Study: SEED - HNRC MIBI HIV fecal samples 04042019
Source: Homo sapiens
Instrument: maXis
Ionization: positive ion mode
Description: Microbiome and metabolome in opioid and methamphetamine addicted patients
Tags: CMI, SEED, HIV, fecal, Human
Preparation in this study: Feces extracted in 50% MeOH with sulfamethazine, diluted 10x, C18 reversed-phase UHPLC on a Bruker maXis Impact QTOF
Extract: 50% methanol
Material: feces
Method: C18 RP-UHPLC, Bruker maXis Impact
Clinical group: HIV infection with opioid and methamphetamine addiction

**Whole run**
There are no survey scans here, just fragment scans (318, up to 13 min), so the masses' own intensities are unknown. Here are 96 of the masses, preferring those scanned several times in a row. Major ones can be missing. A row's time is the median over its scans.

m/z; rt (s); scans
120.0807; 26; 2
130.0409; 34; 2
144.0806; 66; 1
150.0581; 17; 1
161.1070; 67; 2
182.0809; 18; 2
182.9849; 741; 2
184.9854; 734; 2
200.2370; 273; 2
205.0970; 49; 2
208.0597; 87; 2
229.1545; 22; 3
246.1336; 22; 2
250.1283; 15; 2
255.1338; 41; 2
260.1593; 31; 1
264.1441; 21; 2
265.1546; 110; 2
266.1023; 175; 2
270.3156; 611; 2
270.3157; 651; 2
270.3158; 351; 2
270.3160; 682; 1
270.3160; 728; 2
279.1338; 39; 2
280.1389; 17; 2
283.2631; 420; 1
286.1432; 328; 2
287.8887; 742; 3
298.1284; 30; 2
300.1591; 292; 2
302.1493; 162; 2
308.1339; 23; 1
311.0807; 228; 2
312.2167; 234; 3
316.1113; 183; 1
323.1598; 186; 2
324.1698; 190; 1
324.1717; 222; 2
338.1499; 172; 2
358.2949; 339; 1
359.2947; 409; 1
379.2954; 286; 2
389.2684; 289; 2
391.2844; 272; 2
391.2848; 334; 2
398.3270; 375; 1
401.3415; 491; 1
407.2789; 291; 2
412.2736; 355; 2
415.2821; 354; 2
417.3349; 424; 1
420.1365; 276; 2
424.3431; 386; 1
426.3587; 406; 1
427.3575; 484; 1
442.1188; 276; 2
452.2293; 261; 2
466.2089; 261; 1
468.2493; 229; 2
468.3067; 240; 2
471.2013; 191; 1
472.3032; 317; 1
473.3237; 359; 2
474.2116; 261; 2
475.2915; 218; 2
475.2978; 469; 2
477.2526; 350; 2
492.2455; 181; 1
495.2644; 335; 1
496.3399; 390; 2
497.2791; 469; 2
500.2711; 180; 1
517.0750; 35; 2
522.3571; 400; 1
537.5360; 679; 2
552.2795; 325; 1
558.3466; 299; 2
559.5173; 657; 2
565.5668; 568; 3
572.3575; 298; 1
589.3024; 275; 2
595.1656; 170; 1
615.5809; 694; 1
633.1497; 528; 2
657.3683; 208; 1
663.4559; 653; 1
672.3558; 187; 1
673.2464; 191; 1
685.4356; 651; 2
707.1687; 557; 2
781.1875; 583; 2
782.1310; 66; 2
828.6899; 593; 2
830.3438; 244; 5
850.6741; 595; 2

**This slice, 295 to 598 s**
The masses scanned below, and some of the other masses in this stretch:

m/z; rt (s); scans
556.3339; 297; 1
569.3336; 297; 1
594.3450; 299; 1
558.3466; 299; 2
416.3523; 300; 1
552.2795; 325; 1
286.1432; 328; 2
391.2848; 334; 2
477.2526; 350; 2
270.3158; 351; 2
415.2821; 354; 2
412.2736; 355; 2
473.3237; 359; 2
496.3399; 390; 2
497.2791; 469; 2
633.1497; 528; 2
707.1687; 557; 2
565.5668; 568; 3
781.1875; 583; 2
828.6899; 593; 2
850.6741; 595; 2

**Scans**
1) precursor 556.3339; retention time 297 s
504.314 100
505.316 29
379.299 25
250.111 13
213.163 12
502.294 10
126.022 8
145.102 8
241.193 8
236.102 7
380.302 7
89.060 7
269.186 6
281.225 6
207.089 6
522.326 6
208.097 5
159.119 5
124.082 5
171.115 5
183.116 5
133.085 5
The ion is C29H50NO7S+.

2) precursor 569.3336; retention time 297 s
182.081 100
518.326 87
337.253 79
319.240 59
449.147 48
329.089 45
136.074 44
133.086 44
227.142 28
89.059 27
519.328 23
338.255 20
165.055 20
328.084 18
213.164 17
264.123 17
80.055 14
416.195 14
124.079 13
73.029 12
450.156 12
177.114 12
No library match. No formula scored well. By mass alone: 133.086 C6H13O3+, 89.059 C4H9O2+, 73.029 C3H5O2+. Often a marker: 133.086 (polyethylene glycol unit), 89.059 (polyethylene glycol unit); isomers are possible.

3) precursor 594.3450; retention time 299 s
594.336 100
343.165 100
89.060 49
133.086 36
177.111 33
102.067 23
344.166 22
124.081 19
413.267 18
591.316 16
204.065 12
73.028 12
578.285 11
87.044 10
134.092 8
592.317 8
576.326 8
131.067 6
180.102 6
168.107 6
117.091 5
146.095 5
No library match. No formula scored well. By mass alone: 133.086 C6H13O3+, 117.091 C6H13O2+, 89.060 C4H9O2+, 87.044 C4H7O2+, 73.028 C3H5O2+. Often a marker: 133.086 (polyethylene glycol unit), 89.060 (polyethylene glycol unit); isomers are possible.

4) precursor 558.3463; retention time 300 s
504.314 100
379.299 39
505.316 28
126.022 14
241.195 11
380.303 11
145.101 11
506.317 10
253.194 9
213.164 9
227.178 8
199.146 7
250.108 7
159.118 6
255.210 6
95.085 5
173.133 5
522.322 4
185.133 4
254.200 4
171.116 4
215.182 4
Tentatively CC(CCCC(C)C1CCC2C3C(O)CC4CC(O)CCC4(C)C3CC(O)C12C)C(=O)NCCS(=O)(=O)O or a related isomer (C29H51NO7S, [M+H]+). Class: Steroids and steroid derivatives.
Candidates for C29H51NO7S [M+H]+, with the chance of each:
0.27 CC(CCCC(C)C1CCC2C3C(O)CC4CC(O)CCC4(C)C3CC(O)C12C)C(=O)NCCS(=O)(=O)O
0.06 CC(CCCC(C)C1C(O)CC2C3C(O)CC4CC(O)CCC4(C)C3CCC21C)C(=O)NCCS(=O)(=O)O (in silico)
0.05 CC(CCCC(C)C1CCC2C3C(O)CC4CC(O)CC(O)C4(C)C3CCC12C)C(=O)NCCS(=O)(=O)O
0.62 not listed
Fragment ions:
522.322 C29H48NO5S+ loss of 2 H2O
504.314 C29H46NO4S+ loss of 3 H2O
379.299 C27H39O+
255.210 C19H27+
253.194 C19H25+
250.108 C13H16NO4+
241.195 C18H25+
227.178 C17H23+
213.164 C16H21+
159.118 C12H15+
145.101 C11H13+
126.022 C2H8NO3S+
95.085 C7H11+

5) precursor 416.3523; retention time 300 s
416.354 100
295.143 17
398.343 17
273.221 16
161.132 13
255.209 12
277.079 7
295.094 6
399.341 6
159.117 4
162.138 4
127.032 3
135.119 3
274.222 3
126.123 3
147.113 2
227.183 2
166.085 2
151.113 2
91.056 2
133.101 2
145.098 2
The ion is C27H46NO2+. A better scan would help confirm this.

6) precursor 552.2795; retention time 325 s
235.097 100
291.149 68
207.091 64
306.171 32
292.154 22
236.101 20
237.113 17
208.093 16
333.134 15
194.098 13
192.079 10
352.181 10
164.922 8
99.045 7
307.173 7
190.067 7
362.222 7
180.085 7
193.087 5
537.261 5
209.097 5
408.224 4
Tentative composition C29H38N5O6+.
Fragment ions:
408.224 C19H30N5O5+
362.222 C23H28N3O+
306.171 C18H20N5+
291.149 C19H19N2O+
237.113 C14H13N4+
207.091 C14H11N2+
193.087 C11H13O3+

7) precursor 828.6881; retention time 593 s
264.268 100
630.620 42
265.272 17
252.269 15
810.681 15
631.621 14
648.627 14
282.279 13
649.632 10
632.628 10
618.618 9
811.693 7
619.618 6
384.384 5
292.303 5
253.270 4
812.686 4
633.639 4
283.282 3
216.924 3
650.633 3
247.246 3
Level 3: C48H93NO9 | [M+H]+ | HexCer 42:1;O3 or isomer.
Fragment ions:
648.627 C42H82NO3+
630.620 C42H80NO2+
618.618 C41H80NO2+
282.279 C18H36NO+
264.268 C18H34N+
252.269 C17H34N+

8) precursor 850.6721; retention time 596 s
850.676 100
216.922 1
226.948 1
Elutes with scan 7, and the two masses fit one molecule, C48H93NO9, as [M+H]+ there and [M+Na]+ here. The ion is then C48H93NNaO9+.

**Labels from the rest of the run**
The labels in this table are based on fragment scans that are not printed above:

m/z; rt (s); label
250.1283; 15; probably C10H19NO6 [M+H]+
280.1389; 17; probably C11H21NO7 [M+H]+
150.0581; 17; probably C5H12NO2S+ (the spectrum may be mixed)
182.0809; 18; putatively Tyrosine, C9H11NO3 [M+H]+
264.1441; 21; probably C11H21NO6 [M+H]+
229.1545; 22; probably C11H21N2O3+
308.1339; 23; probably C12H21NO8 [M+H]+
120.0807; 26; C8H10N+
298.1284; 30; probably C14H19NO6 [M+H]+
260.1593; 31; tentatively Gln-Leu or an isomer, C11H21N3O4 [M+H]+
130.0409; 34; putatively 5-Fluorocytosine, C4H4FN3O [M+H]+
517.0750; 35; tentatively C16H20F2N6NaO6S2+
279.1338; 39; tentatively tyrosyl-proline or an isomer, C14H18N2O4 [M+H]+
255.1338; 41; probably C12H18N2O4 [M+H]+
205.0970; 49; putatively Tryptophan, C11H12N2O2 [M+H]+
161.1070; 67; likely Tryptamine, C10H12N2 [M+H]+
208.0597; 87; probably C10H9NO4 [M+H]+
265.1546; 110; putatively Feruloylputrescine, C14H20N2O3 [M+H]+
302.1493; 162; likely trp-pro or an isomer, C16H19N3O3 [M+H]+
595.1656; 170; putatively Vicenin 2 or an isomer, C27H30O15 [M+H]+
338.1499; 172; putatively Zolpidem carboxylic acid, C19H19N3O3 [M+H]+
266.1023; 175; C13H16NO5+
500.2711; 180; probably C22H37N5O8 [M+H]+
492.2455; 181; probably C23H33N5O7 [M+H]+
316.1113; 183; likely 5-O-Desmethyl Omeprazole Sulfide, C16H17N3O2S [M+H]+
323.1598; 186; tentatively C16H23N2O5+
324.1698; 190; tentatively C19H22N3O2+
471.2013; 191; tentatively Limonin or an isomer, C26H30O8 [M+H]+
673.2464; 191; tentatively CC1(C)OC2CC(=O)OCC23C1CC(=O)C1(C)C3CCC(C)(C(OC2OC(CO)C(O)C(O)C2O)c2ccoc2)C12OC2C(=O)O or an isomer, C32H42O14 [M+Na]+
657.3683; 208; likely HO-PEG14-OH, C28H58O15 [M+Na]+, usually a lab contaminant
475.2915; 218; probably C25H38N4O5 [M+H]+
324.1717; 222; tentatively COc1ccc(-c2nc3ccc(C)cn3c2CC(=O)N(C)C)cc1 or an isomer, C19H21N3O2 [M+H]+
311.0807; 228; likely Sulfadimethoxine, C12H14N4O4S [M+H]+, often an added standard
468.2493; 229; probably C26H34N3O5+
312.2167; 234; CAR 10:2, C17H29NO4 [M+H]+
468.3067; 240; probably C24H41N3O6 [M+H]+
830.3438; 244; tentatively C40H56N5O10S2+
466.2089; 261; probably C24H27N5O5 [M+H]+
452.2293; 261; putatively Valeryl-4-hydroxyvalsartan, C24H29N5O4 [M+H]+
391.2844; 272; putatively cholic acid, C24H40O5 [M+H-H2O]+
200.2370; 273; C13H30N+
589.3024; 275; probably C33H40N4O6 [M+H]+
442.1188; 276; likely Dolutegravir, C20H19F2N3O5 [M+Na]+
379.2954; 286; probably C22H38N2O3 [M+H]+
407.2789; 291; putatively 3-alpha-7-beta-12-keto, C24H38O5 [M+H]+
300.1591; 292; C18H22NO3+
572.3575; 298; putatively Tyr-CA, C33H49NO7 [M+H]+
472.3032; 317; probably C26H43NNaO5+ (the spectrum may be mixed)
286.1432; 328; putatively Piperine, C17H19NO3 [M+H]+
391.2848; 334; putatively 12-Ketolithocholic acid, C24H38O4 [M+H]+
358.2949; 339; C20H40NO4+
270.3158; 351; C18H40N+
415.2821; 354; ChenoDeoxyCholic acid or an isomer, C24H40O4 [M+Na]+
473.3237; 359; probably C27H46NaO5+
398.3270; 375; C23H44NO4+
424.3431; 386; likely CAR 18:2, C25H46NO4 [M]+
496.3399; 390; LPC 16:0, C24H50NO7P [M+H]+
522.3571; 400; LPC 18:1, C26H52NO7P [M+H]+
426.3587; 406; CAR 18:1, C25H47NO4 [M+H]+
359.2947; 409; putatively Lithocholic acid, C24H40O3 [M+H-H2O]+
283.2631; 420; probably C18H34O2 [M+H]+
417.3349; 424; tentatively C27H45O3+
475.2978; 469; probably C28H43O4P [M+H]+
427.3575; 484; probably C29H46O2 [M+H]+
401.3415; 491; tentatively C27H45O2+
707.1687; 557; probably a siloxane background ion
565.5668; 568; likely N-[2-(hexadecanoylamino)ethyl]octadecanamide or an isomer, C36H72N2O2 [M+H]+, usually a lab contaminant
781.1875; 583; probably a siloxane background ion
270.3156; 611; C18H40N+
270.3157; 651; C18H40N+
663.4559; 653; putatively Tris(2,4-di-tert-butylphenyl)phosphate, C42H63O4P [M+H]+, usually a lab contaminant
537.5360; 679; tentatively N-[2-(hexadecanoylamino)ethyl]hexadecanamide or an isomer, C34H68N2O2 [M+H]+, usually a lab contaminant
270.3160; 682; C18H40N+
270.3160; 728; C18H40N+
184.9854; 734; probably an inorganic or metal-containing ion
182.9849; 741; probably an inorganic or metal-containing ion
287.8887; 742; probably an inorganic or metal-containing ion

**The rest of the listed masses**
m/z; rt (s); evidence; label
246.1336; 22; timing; probably [M+H-H2O]+ of the molecule that gives 264.1441 (C11H21NO6)
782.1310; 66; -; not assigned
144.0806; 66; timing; probably [M+H-NH3]+ of the molecule that gives 161.1070 (likely Tryptamine)
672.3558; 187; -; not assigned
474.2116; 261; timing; probably [M+Na]+ of the molecule that gives 452.2293 (putatively Valeryl-4-hydroxyvalsartan)
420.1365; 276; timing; probably [M+H]+ of the molecule that gives 442.1188 (likely Dolutegravir)
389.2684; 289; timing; probably [M+H-H2O]+ of the molecule that gives 407.2789 (putatively 3-alpha-7-beta-12-keto)
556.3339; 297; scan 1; probably C29H50NO7S+
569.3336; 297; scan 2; not assigned
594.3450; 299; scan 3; not assigned
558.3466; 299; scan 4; tentatively CC(CCCC(C)C1CCC2C3C(O)CC4CC(O)CCC4(C)C3CC(O)C12C)C(=O)NCCS(=O)(=O)O or an isomer, C29H51NO7S [M+H]+
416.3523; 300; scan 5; probably C27H46NO2+
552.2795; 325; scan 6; tentatively C29H38N5O6+
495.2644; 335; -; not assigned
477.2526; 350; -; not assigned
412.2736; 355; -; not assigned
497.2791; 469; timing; probably [M+Na]+ of the molecule that gives 475.2978 (C28H43O4P)
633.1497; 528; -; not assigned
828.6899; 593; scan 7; tentatively HexCer 42:1;O3 or an isomer, C48H93NO9 [M+H]+
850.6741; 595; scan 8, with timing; probably [M+Na]+ of the molecule that gives 828.6899 (tentatively HexCer 42:1;O3 or an isomer)
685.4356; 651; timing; probably [M+Na]+ of the molecule that gives 663.4559 (putatively Tris(2,4-di-tert-butylphenyl)phosphate), usually a lab contaminant
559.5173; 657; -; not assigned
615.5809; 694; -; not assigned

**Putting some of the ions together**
- At 21 s, 2 masses probably come from one molecule, C11H21NO6: 264.1441 [M+H]+ and 246.1336 [M+H-H2O]+.
- At 67 s, 2 masses probably come from one molecule, likely Tryptamine (C10H12N2): 161.1070 [M+H]+ and 144.0806 [M+H-NH3]+.
- At 261 s, 2 masses probably come from one molecule, putatively Valeryl-4-hydroxyvalsartan (C24H29N5O4): 452.2293 [M+H]+ and 474.2116 [M+Na]+.
- At 276 s, 2 masses probably come from one molecule, likely Dolutegravir (C20H19F2N3O5): 442.1188 [M+Na]+ and 420.1365 [M+H]+.
- At 291 s, 2 masses probably come from one molecule, putatively 3-alpha-7-beta-12-keto (C24H38O5): 407.2789 [M+H]+ and 389.2684 [M+H-H2O]+.
- At 469 s, 2 masses probably come from one molecule, C28H43O4P: 475.2978 [M+H]+ and 497.2791 [M+Na]+.
- At 593 s, 2 masses probably come from one molecule, tentatively HexCer 42:1;O3 or an isomer (C48H93NO9): 828.6899 [M+H]+ and 850.6741 [M+Na]+.
- At 653 s, 2 masses probably come from one molecule, putatively Tris(2,4-di-tert-butylphenyl)phosphate (C42H63O4P), usually a lab contaminant: 663.4559 [M+H]+ and 685.4356 [M+Na]+.